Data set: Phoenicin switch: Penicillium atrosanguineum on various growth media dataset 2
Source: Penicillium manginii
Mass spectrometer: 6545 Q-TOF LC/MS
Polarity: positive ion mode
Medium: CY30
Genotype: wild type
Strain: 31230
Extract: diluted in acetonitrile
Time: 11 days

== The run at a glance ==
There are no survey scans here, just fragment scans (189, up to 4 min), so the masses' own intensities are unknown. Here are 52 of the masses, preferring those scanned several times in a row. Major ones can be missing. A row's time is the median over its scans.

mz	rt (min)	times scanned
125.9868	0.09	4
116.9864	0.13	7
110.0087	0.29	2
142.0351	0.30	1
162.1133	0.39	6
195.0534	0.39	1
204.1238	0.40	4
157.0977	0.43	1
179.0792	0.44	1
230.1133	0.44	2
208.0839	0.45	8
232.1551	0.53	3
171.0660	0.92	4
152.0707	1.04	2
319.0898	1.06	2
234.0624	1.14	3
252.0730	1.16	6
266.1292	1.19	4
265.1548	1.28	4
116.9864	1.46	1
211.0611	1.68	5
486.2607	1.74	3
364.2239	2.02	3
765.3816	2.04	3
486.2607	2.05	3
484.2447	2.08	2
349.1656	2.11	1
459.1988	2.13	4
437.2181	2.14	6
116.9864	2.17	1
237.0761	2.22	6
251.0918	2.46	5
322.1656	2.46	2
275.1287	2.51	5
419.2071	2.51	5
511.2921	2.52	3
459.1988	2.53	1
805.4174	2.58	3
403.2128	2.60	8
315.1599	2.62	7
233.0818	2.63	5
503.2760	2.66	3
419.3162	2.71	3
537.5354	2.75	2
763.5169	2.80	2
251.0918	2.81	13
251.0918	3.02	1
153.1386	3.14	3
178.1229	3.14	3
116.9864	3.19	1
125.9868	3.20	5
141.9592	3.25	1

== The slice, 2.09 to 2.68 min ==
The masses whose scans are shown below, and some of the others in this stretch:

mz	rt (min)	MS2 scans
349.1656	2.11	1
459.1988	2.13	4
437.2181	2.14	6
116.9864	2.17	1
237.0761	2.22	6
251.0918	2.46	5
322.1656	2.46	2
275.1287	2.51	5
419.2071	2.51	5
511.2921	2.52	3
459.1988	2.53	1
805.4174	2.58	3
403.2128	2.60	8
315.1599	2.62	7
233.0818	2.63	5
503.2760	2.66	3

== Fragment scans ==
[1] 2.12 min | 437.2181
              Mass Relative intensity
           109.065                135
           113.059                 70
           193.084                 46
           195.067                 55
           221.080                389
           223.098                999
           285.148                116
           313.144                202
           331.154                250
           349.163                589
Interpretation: Ion C23H33O8+, likely [M+H]+ of C23H32O8; structure open. This scan alone may not settle the call.
Ranked candidates for C23H32O8 [M+H]+: 10,11-dihydroxy-citreoviridin, COc1cc(=O)oc(C=CC=CC(O)C(O)C(C)=CC2(C)OC(C)C(C)(O)C2O)c1C, p=34%; CCC1OC2(C)C(O)C(CC(O)C=CC=Cc3oc(=O)cc(OC)c3C)OC1(C)C2O, p=7%; not listed, p=59%
Peak formulas, by exact mass: 349.163 C19H25O6+ loss of C4H8O2; 331.154 C19H23O5+ loss of C4H10O3; 285.148 C18H21O3+ loss of C5H12O5; 223.098 C12H15O4+; 221.080 C12H13O4+; 195.067 C10H11O4+; 193.084 C11H13O3+; 113.059 C6H9O2+; 109.065 C7H9O+

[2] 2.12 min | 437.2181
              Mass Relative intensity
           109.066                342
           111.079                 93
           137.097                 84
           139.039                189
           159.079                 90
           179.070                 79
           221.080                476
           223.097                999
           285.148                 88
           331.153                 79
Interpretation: Ion C23H33O8+, likely [M+H]+ of C23H32O8; structure open.
Ranked candidates for C23H32O8 [M+H]+: 10,11-dihydroxy-citreoviridin, COc1cc(=O)oc(C=CC=CC(O)C(O)C(C)=CC2(C)OC(C)C(C)(O)C2O)c1C, p=38%; CCC1OC2(C)C(O)C(CC(O)C=CC=Cc3oc(=O)cc(OC)c3C)OC1(C)C2O, p=8%; not listed, p=54%
Peak formulas, by exact mass: 331.153 C19H23O5+ loss of C4H10O3; 285.148 C18H21O3+ loss of C5H12O5; 223.097 C12H15O4+; 221.080 C12H13O4+; 179.070 C10H11O3+; 159.079 C11H11O+; 139.039 C7H7O3+; 137.097 C9H13O+; 111.079 C7H11O+; 109.066 C7H9O+

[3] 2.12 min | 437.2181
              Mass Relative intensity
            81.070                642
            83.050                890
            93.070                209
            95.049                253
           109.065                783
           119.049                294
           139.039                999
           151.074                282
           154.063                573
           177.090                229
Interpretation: Ion C23H33O8+, likely [M+H]+ of C23H32O8; structure open.
Peak formulas, by exact mass: 177.090 C11H13O2+; 151.074 C9H11O2+; 139.039 C7H7O3+; 119.049 C8H7O+; 109.065 C7H9O+; 95.049 C6H7O+; 93.070 C7H9+; 83.050 C5H7O+; 81.070 C6H9+

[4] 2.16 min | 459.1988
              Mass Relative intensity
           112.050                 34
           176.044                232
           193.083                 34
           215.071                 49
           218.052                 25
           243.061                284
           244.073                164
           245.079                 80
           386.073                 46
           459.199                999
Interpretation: Comes out with scan 1, and the two masses fit one molecule, C23H32O8, as [M+H]+ there and [M+Na]+ here. That would make the ion C23H32NaO8+.
Ranked candidates for C23H32O8 [M+Na]+: 10,11-dihydroxy-citreoviridin, COc1cc(=O)oc(C=CC=CC(O)C(O)C(C)=CC2(C)OC(C)C(C)(O)C2O)c1C, p=48%; CCC1OC2(C)C(O)C(CC(O)C=CC=Cc3oc(=O)cc(OC)c3C)OC1(C)C2O, p=10%; not listed, p=42%
Peak formulas, by exact mass: 459.199 C23H32NaO8+ (precursor); 243.061 C12H12NaO4+; 215.071 C13H11O3+

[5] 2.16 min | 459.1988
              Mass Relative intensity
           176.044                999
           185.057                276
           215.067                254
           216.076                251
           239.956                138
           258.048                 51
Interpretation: Elutes with scan 1, and the two masses fit one molecule, C23H32O8, as [M+H]+ there and [M+Na]+ here. So this ion is probably C23H32NaO8+.
Ranked candidates for C23H32O8 [M+Na]+: 10,11-dihydroxy-citreoviridin, COc1cc(=O)oc(C=CC=CC(O)C(O)C(C)=CC2(C)OC(C)C(C)(O)C2O)c1C, p=44%; CCC1OC2(C)C(O)C(CC(O)C=CC=Cc3oc(=O)cc(OC)c3C)OC1(C)C2O, p=9%; not listed, p=47%
Peak formulas, by exact mass: 215.067 C11H12NaO3+; 185.057 C10H10NaO2+

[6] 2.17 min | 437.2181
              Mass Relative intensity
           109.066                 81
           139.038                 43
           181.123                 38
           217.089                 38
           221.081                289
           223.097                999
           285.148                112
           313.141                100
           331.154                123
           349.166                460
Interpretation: Ion C23H33O8+, likely [M+H]+ of C23H32O8; structure open. This scan alone may not settle the call.
Ranked candidates for C23H32O8 [M+H]+: 10,11-dihydroxy-citreoviridin, COc1cc(=O)oc(C=CC=CC(O)C(O)C(C)=CC2(C)OC(C)C(C)(O)C2O)c1C, p=34%; CCC1OC2(C)C(O)C(CC(O)C=CC=Cc3oc(=O)cc(OC)c3C)OC1(C)C2O, p=7%; not listed, p=59%
Peak formulas, by exact mass: 349.166 C19H25O6+ loss of C4H8O2; 331.154 C19H23O5+ loss of C4H10O3; 285.148 C18H21O3+ loss of C5H12O5; 223.097 C12H15O4+; 221.081 C12H13O4+; 139.038 C7H7O3+; 109.066 C7H9O+

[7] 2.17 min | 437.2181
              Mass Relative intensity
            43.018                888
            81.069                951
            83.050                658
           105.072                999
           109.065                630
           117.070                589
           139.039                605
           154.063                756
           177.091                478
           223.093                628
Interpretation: Ion C23H33O8+, likely [M+H]+ of C23H32O8; structure open.
Peak formulas, by exact mass: 223.093 C12H15O4+; 177.091 C11H13O2+; 139.039 C7H7O3+; 117.070 C9H9+; 109.065 C7H9O+; 83.050 C5H7O+; 81.069 C6H9+; 43.018 C2H3O+

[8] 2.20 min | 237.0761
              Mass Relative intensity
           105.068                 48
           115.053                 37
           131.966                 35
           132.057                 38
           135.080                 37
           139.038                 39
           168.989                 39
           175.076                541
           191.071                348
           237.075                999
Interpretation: Ion C12H13O5+, likely [M+H]+ of C12H12O5; structure open.
Ranked candidates for C12H12O5 [M+H]+: Herbarin A, COc1cc(=O)oc(C=CC=CC(=O)O)c1C, p=23%; not listed, p=77%
Peak formulas, by exact mass: 237.075 C12H13O5+ (precursor); 191.071 C11H11O3+ loss of CH2O2; 175.076 C11H11O2+ loss of CH2O3; 139.038 C7H7O3+ loss of C5H6O2; 135.080 C9H11O+ loss of C3H2O4; 115.053 C9H7+ loss of C3H6O5; 105.068 C8H9+ loss of C4H4O5

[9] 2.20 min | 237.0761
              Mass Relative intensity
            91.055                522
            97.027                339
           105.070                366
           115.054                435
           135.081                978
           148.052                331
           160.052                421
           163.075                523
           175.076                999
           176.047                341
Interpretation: Ion C12H13O5+, likely [M+H]+ of C12H12O5; structure open.
Ranked candidates for C12H12O5 [M+H]+: Herbarin A, COc1cc(=O)oc(C=CC=CC(=O)O)c1C, p=23%; not listed, p=77%
Peak formulas, by exact mass: 175.076 C11H11O2+ loss of CH2O3; 163.075 C10H11O2+ loss of C2H2O3; 135.081 C9H11O+ loss of C3H2O4; 115.054 C9H7+ loss of C3H6O5; 105.070 C8H9+ loss of C4H4O5; 97.027 C5H5O2+ loss of C7H8O3; 91.055 C7H7+ loss of C5H6O5

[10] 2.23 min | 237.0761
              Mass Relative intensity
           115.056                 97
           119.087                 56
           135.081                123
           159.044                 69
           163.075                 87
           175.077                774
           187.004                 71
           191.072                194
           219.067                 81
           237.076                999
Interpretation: Ion C12H13O5+, likely [M+H]+ of C12H12O5; structure open.
Ranked candidates for C12H12O5 [M+H]+: Herbarin A, COc1cc(=O)oc(C=CC=CC(=O)O)c1C, p=23%; not listed, p=77%
Peak formulas, by exact mass: 237.076 C12H13O5+ (precursor); 219.067 C12H11O4+ loss of H2O; 191.072 C11H11O3+ loss of CH2O2; 175.077 C11H11O2+ loss of CH2O3; 163.075 C10H11O2+ loss of C2H2O3; 159.044 C10H7O2+ loss of C2H6O3; 135.081 C9H11O+ loss of C3H2O4; 119.087 C9H11+ loss of C3H2O5; 115.056 C9H7+ loss of C3H6O5

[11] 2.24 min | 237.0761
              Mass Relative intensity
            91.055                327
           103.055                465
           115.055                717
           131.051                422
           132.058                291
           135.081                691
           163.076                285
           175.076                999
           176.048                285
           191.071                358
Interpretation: Ion C12H13O5+, likely [M+H]+ of C12H12O5; structure open.
Ranked candidates for C12H12O5 [M+H]+: Herbarin A, COc1cc(=O)oc(C=CC=CC(=O)O)c1C, p=23%; not listed, p=77%
Peak formulas, by exact mass: 191.071 C11H11O3+ loss of CH2O2; 175.076 C11H11O2+ loss of CH2O3; 163.076 C10H11O2+ loss of C2H2O3; 135.081 C9H11O+ loss of C3H2O4; 131.051 C9H7O+ loss of C3H6O4; 115.055 C9H7+ loss of C3H6O5; 103.055 C8H7+ loss of C4H6O5; 91.055 C7H7+ loss of C5H6O5

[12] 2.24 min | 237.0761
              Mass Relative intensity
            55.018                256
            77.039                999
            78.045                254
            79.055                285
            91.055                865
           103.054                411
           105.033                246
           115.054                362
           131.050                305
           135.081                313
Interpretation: Ion C12H13O5+, likely [M+H]+ of C12H12O5; structure open.
Peak formulas, by exact mass: 135.081 C9H11O+ loss of C3H2O4; 131.050 C9H7O+ loss of C3H6O4; 115.054 C9H7+ loss of C3H6O5; 105.033 C7H5O+ loss of C5H8O4; 103.054 C8H7+ loss of C4H6O5; 91.055 C7H7+ loss of C5H6O5; 79.055 C6H7+ loss of C6H6O5; 77.039 C6H5+ loss of C6H8O5; 55.018 C3H3O+ loss of C9H10O4

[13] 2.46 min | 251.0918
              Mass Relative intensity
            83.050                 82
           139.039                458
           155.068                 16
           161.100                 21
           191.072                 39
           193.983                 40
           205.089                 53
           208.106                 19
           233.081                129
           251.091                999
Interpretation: Composition C13H15O5+; not identified further.
Peak formulas, by exact mass: 251.091 C13H15O5+ (precursor); 233.081 C13H13O4+ loss of H2O; 191.072 C11H11O3+ loss of C2H4O2; 139.039 C7H7O3+ loss of C6H8O2; 83.050 C5H7O+ loss of C8H8O4

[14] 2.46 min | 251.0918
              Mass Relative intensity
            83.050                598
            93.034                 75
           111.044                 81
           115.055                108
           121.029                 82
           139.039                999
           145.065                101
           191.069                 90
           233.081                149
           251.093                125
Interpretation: Ion C13H15O5+, likely [M+H]+ of C13H14O5; structure open.
Peak formulas, by exact mass: 251.093 C13H15O5+ (precursor); 233.081 C13H13O4+ loss of H2O; 191.069 C11H11O3+ loss of C2H4O2; 145.065 C10H9O+ loss of C3H6O4; 139.039 C7H7O3+ loss of C6H8O2; 121.029 C7H5O2+ loss of C6H10O3; 115.055 C9H7+ loss of C4H8O5; 111.044 C6H7O2+ loss of C7H8O3; 93.034 C6H5O+ loss of C7H10O4; 83.050 C5H7O+ loss of C8H8O4

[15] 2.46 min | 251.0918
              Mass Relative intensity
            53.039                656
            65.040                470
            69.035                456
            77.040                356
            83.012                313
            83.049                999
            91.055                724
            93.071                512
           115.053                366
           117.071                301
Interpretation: Ion C13H15O5+, likely [M+H]+ of C13H14O5; structure open.
Peak formulas, by exact mass: 117.071 C9H9+ loss of C4H6O5; 115.053 C9H7+ loss of C4H8O5; 93.071 C7H9+ loss of C6H6O5; 91.055 C7H7+ loss of C6H8O5; 83.049 C5H7O+ loss of C8H8O4; 83.012 C4H3O2+ loss of C9H12O3; 77.040 C6H5+ loss of C7H10O5; 69.035 C4H5O+ loss of C9H10O4; 65.040 C5H5+ loss of C8H10O5; 53.039 C4H5+ loss of C9H10O5

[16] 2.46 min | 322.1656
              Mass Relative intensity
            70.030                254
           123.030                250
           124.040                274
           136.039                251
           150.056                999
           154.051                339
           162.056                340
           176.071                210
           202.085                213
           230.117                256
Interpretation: Best ion formula, uncertain: C17H24NO5+.
Peak formulas, by exact mass: 230.117 C14H16NO2+ loss of C3H8O3; 202.085 C12H12NO2+ loss of C5H12O3; 176.071 C10H10NO2+ loss of C7H14O3; 162.056 C9H8NO2+ loss of C8H16O3; 154.051 C7H8NO3+ loss of C10H16O2; 150.056 C8H8NO2+ loss of C9H16O3; 136.039 C7H6NO2+ loss of C10H18O3; 124.040 C6H6NO2+ loss of C11H18O3; 70.030 C3H4NO+

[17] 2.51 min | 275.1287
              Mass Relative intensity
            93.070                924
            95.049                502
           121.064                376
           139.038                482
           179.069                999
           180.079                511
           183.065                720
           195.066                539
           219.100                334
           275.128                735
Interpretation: Composition C16H19O4+; not identified further.
Peak formulas, by exact mass: 275.128 C16H19O4+ (precursor); 219.100 C13H15O3+ loss of C3H4O; 195.066 C10H11O4+ loss of C6H8; 183.065 C9H11O4+ loss of C7H8; 179.069 C10H11O3+ loss of C6H8O; 139.038 C7H7O3+ loss of C9H12O; 121.064 C8H9O+ loss of C8H10O3; 95.049 C6H7O+ loss of C10H12O3; 93.070 C7H9+ loss of C9H10O4

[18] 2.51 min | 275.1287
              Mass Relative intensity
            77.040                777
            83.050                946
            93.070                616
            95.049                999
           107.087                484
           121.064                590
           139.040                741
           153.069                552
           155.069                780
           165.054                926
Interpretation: Ion C16H19O4+, likely [M+H]+ of C16H18O4; structure open.
Peak formulas, by exact mass: 165.054 C9H9O3+ loss of C7H10O; 155.069 C8H11O3+ loss of C8H8O; 153.069 C12H9+ loss of C4H10O4; 139.040 C7H7O3+ loss of C9H12O; 121.064 C8H9O+ loss of C8H10O3; 107.087 C8H11+ loss of C8H8O4; 95.049 C6H7O+ loss of C10H12O3; 93.070 C7H9+ loss of C9H10O4; 83.050 C5H7O+ loss of C11H12O3; 77.040 C6H5+ loss of C10H14O4

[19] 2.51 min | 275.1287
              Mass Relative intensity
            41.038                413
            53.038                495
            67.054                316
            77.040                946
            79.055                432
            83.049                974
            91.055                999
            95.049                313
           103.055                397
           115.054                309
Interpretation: Best ion formula, uncertain: C16H19O4+.
Peak formulas, by exact mass: 115.054 C9H7+ loss of C7H12O4; 103.055 C8H7+ loss of C8H12O4; 95.049 C6H7O+ loss of C10H12O3; 91.055 C7H7+ loss of C9H12O4; 83.049 C5H7O+ loss of C11H12O3; 79.055 C6H7+ loss of C10H12O4; 77.040 C6H5+ loss of C10H14O4; 67.054 C5H7+; 53.038 C4H5+; 41.038 C3H5+

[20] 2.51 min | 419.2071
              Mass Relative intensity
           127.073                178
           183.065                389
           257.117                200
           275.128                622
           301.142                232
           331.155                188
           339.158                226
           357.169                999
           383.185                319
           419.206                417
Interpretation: Ion C23H31O7+, likely [M+H]+ of C23H30O7; structure open.
Ranked candidates for C23H30O7 [M+H]+: 10Z-isocitreoviridinol, COc1cc(=O)oc(C=CC=CC=CC2(C)OC3(C)C(C)OC(C)(C2O)C3O)c1C, p=14%; COc1cc(=O)oc(C=CC=CC=CC(C)=CC2(C)OC(C)C(C)(O)C2O)c1OC, p=6%; COc1cc(=O)oc(C=CC2OC2C=CC(C)=CC2(C)OC(C)C(C)(O)C2O)c1C (in silico), p=4%; not listed, p=76%
Peak formulas, by exact mass: 419.206 C23H31O7+ (precursor); 383.185 C23H27O5+ loss of 2 H2O; 357.169 C21H25O5+ loss of C2H6O2; 339.158 C21H23O4+; 331.155 C19H23O5+ loss of C4H8O2; 301.142 C18H21O4+ loss of C5H10O3; 275.128 C16H19O4+ loss of C7H12O3; 257.117 C16H17O3+ loss of C7H14O4; 183.065 C9H11O4+; 127.073 C7H11O2+

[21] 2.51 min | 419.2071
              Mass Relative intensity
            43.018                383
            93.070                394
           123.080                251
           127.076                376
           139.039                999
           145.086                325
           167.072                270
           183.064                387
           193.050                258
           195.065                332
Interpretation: Ion C23H31O7+, likely [M+H]+ of C23H30O7; structure open.
Peak formulas, by exact mass: 195.065 C10H11O4+; 193.050 C10H9O4+; 183.064 C9H11O4+; 167.072 C9H11O3+; 145.086 C7H13O3+; 139.039 C7H7O3+; 127.076 C7H11O2+; 123.080 C8H11O+; 93.070 C7H9+; 43.018 C2H3O+

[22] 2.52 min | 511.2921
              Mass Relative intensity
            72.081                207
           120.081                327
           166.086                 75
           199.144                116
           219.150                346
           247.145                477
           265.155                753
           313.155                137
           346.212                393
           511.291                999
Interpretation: Ion C28H39N4O5+, likely [M+H]+ of C28H38N4O5; structure open.
Ranked candidates for C28H38N4O5 [M+H]+: Bilaid A, CC(C)C(NC(=O)C(N)Cc1ccccc1)C(=O)NC(C(=O)NC(Cc1ccccc1)C(=O)O)C(C)C, p=44%; CC(C)C(N)C(=O)NC(Cc1ccccc1)C(=O)NC(C(=O)NC(Cc1ccccc1)C(=O)O)C(C)C (in silico), p=3%; not listed, p=53%
Peak formulas, by exact mass: 511.291 C28H39N4O5+ (precursor); 313.155 C18H21N2O3+ loss of C10H18N2O2; 265.155 C14H21N2O3+; 219.150 C13H19N2O+; 199.144 C10H19N2O2+; 166.086 C9H12NO2+; 120.081 C8H10N+; 72.081 C4H10N+

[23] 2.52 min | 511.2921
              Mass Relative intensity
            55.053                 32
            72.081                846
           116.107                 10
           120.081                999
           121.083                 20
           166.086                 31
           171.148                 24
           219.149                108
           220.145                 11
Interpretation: Composition C28H39N4O5+; not identified further. Likely class: Polypeptides.
Peak formulas, by exact mass: 219.149 C13H19N2O+; 120.081 C8H10N+; 72.081 C4H10N+

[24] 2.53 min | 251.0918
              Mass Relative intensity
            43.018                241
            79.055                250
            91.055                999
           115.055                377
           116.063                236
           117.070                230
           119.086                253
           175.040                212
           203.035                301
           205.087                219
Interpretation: Citrinin, CC1=C2C(=COC(C)C2C)C(O)=C(C(=O)O)C1=O; C13H14O5, [M+H]+. No standard was run. Likely class: Benzopyrans.
Ranked candidates for C13H14O5 [M+H]+: Citrinin, CC1=C2C(=COC(C)C2C)C(O)=C(C(=O)O)C1=O, p=98%; not listed, p=2%
Peak formulas, by exact mass: 205.087 C12H13O3+ loss of CH2O2; 203.035 C11H7O4+; 175.040 C10H7O3+ loss of C3H8O2; 119.086 C9H11+ loss of C4H4O5; 117.070 C9H9+ loss of C4H6O5; 115.055 C9H7+ loss of C4H8O5; 91.055 C7H7+ loss of C6H8O5; 79.055 C6H7+ loss of C7H8O5; 43.018 C2H3O+

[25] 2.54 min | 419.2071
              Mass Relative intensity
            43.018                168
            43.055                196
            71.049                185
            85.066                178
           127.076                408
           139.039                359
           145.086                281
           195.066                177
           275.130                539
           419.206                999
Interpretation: Ion C23H31O7+, likely [M+H]+ of C23H30O7; structure open.
Ranked candidates for C23H30O7 [M+H]+: 10Z-isocitreoviridinol, COc1cc(=O)oc(C=CC=CC=CC2(C)OC3(C)C(C)OC(C)(C2O)C3O)c1C, p=24%; COc1cc(=O)oc(C=CC=CC=CC(C)(O)C2OC3(C)C(C)OC2(C)C3O)c1C, p=4%; not listed, p=72%
Peak formulas, by exact mass: 419.206 C23H31O7+ (precursor); 275.130 C16H19O4+ loss of C7H12O3; 195.066 C10H11O4+; 145.086 C7H13O3+; 139.039 C7H7O3+; 127.076 C7H11O2+; 85.066 C5H9O+; 71.049 C4H7O+; 43.055 C3H7+; 43.018 C2H3O+

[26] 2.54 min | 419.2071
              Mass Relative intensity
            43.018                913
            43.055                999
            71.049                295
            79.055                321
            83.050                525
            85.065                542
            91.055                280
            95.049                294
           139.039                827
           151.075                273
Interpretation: Ion C23H31O7+, likely [M+H]+ of C23H30O7; structure open.
Ranked candidates for C23H30O7 [M+H]+: 10Z-isocitreoviridinol, COc1cc(=O)oc(C=CC=CC=CC2(C)OC3(C)C(C)OC(C)(C2O)C3O)c1C, p=8%; COc1cc(=O)oc(C=CC=CC=CC(C)(O)C2OC3(C)C(C)OC2(C)C3O)c1C, p=3%; not listed, p=89%
Peak formulas, by exact mass: 151.075 C9H11O2+; 139.039 C7H7O3+; 95.049 C6H7O+; 91.055 C7H7+; 85.065 C5H9O+; 83.050 C5H7O+; 79.055 C6H7+; 71.049 C4H7O+; 43.055 C3H7+; 43.018 C2H3O+

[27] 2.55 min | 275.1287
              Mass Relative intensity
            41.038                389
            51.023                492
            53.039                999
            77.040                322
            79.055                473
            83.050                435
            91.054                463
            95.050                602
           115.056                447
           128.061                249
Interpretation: Best ion formula, uncertain: C16H19O4+.
Peak formulas, by exact mass: 115.056 C9H7+ loss of C7H12O4; 95.050 C6H7O+ loss of C10H12O3; 91.054 C7H7+ loss of C9H12O4; 83.050 C5H7O+ loss of C11H12O3; 79.055 C6H7+ loss of C10H12O4; 77.040 C6H5+ loss of C10H14O4; 53.039 C4H5+; 51.023 C4H3+; 41.038 C3H5+

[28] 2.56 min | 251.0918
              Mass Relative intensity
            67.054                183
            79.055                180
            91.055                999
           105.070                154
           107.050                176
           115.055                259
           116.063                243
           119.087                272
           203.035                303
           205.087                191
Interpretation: Citrinin, CC1=C2C(=COC(C)C2C)C(O)=C(C(=O)O)C1=O; C13H14O5, [M+H]+. No standard was run. Likely class: Benzopyrans.
Ranked candidates for C13H14O5 [M+H]+: Citrinin, CC1=C2C(=COC(C)C2C)C(O)=C(C(=O)O)C1=O, p=99%; not listed, p=1%
Peak formulas, by exact mass: 205.087 C12H13O3+ loss of CH2O2; 203.035 C11H7O4+; 119.087 C9H11+ loss of C4H4O5; 115.055 C9H7+ loss of C4H8O5; 107.050 C7H7O+ loss of C6H8O4; 105.070 C8H9+ loss of C5H6O5; 91.055 C7H7+ loss of C6H8O5; 79.055 C6H7+ loss of C7H8O5; 67.054 C5H7+ loss of C8H8O5

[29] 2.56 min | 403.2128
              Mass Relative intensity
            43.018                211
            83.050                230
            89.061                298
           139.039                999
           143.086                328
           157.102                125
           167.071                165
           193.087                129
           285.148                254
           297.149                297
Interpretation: Composition C23H31O6+; not identified further.
Peak formulas, by exact mass: 297.149 C19H21O3+ loss of C4H10O3; 285.148 C18H21O3+ loss of C5H10O3; 193.087 C11H13O3+; 167.071 C9H11O3+; 157.102 C12H13+; 143.086 C11H11+; 139.039 C7H7O3+; 83.050 C5H7O+; 43.018 C2H3O+

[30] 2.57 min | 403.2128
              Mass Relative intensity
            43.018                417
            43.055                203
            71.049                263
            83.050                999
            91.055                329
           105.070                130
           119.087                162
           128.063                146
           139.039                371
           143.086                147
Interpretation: Composition C23H31O6+; not identified further. Likely class: Pyrans.
Peak formulas, by exact mass: 143.086 C11H11+; 139.039 C7H7O3+; 119.087 C9H11+; 105.070 C8H9+; 91.055 C7H7+; 83.050 C5H7O+; 71.049 C4H7O+; 43.055 C3H7+; 43.018 C2H3O+

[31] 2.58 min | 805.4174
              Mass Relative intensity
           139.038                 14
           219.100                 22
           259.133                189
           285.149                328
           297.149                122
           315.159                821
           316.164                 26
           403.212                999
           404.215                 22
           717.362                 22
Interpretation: Tentatively Citreoviridin, COc1cc(=O)oc(C=CC=CC=CC(C)=CC2(C)OC(C)C(C)(O)C2O)c1C or a related isomer (C23H30O6, [2M+H]+). This ion alone may not settle the call.
Peak formulas, by exact mass: 315.159 C19H23O4+; 297.149 C19H21O3+; 285.149 C18H21O3+; 259.133 C16H19O3+

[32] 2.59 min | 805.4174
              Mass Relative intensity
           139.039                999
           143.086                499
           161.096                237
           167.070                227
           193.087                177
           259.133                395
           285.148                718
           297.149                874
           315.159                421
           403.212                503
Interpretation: Best ion formula, uncertain: C46H61O12+.
Peak formulas, by exact mass: 315.159 C19H23O4+; 297.149 C19H21O3+; 285.148 C18H21O3+; 259.133 C16H19O3+; 193.087 C11H13O3+; 167.070 C9H11O3+; 161.096 C11H13O+; 143.086 C11H11+; 139.039 C7H7O3+

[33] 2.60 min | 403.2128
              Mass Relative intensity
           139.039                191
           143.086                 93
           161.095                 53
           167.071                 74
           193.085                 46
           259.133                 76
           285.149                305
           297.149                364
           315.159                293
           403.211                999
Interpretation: Comes out with scan 31, and together they fit one molecule, C23H30O6, as [2M+H]+ there and [M+H]+ here. [M+H]+ of Citreoviridin (C23H30O6); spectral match. C(=CC=Cc1oc(=O)cc(OC)c1C)C=CC(C)=CC1(C)OC(C)C(C)(O)C1O Ambiguous: Citreoviridin 1b (COc1cc(C=CC=CC=CC(C)=CC2(C)OC(C)C(C)(O)C2O)oc(=O)c1C) fits too. Class: Organoheterocyclic compounds > Pyrans.
Peak formulas, by exact mass: 403.211 C23H31O6+ (precursor); 315.159 C19H23O4+ loss of C4H8O2; 297.149 C19H21O3+ loss of C4H10O3; 285.149 C18H21O3+ loss of C5H10O3; 259.133 C16H19O3+ loss of C7H12O3; 193.085 C11H13O3+; 167.071 C9H11O3+; 161.095 C11H13O+; 143.086 C11H11+; 139.039 C7H7O3+

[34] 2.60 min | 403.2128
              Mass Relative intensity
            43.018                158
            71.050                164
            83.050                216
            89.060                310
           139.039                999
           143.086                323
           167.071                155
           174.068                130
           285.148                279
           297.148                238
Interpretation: Comes out with scan 31, and the two masses fit one molecule, C23H30O6, as [2M+H]+ there and [M+H]+ here. That would make the ion C23H31O6+.
Peak formulas, by exact mass: 297.148 C19H21O3+ loss of C4H10O3; 285.148 C18H21O3+ loss of C5H10O3; 167.071 C9H11O3+; 143.086 C11H11+; 139.039 C7H7O3+; 83.050 C5H7O+; 71.050 C4H7O+; 43.018 C2H3O+

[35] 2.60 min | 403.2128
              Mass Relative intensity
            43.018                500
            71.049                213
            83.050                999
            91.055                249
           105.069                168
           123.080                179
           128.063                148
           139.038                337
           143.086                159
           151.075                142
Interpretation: Comes out with scan 31, and the two masses fit one molecule, C23H30O6, as [2M+H]+ there and [M+H]+ here. The ion is then C23H31O6+.
Peak formulas, by exact mass: 151.075 C9H11O2+; 143.086 C11H11+; 139.038 C7H7O3+; 123.080 C8H11O+; 105.069 C8H9+; 91.055 C7H7+; 83.050 C5H7O+; 71.049 C4H7O+; 43.018 C2H3O+

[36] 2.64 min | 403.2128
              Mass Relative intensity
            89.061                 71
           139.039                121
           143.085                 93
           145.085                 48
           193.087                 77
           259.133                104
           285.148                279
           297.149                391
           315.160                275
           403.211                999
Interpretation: Appears at about the same time as scan 31, and the two masses fit one molecule, C23H30O6, as [2M+H]+ there and [M+H]+ here. So this ion is probably C23H31O6+.
Peak formulas, by exact mass: 403.211 C23H31O6+ (precursor); 315.160 C19H23O4+ loss of C4H8O2; 297.149 C19H21O3+ loss of C4H10O3; 285.148 C18H21O3+ loss of C5H10O3; 259.133 C16H19O3+ loss of C7H12O3; 193.087 C11H13O3+; 145.085 C7H13O3+; 143.085 C11H11+; 139.039 C7H7O3+

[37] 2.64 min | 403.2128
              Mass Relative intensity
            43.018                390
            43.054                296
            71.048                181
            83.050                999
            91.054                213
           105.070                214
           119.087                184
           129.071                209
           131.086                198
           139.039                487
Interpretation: Elutes with scan 31, and together they fit one molecule, C23H30O6, as [2M+H]+ there and [M+H]+ here. So this ion is probably C23H31O6+.
Peak formulas, by exact mass: 139.039 C7H7O3+; 131.086 C10H11+; 129.071 C10H9+; 119.087 C9H11+; 105.070 C8H9+; 91.054 C7H7+; 83.050 C5H7O+; 71.048 C4H7O+; 43.054 C3H7+; 43.018 C2H3O+

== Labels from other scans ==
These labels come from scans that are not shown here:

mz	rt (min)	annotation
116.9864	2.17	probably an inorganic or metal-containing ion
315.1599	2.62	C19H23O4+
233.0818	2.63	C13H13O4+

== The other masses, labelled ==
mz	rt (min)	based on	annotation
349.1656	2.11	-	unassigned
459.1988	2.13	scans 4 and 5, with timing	probably [M+Na]+ of the molecule that gives 437.2181 (C23H32O8)
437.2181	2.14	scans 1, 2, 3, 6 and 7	probably C23H32O8 [M+H]+
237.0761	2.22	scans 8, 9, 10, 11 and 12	probably C12H12O5 [M+H]+
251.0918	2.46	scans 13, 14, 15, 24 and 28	Citrinin, C13H14O5 [M+H]+
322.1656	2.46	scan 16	tentatively C17H24NO5+
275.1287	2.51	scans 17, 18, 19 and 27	probably C16H18O4 [M+H]+
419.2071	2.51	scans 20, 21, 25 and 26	probably C23H30O7 [M+H]+
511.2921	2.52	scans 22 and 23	probably C28H38N4O5 [M+H]+
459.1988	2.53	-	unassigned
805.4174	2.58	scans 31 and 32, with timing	probably [2M+H]+ of the molecule that gives 403.2128 (putatively Citreoviridin or an isomer)
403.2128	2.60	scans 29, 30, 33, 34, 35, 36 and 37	putatively Citreoviridin or an isomer, C23H30O6 [M+H]+
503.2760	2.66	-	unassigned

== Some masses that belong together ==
- At 2.14 min, 2 masses probably come from one molecule, C23H32O8: 437.2181 [M+H]+ and 459.1988 [M+Na]+.
- At 2.60 min, 2 masses probably come from one molecule, putatively Citreoviridin or an isomer (C23H30O6): 403.2128 [M+H]+ and 805.4174 [2M+H]+.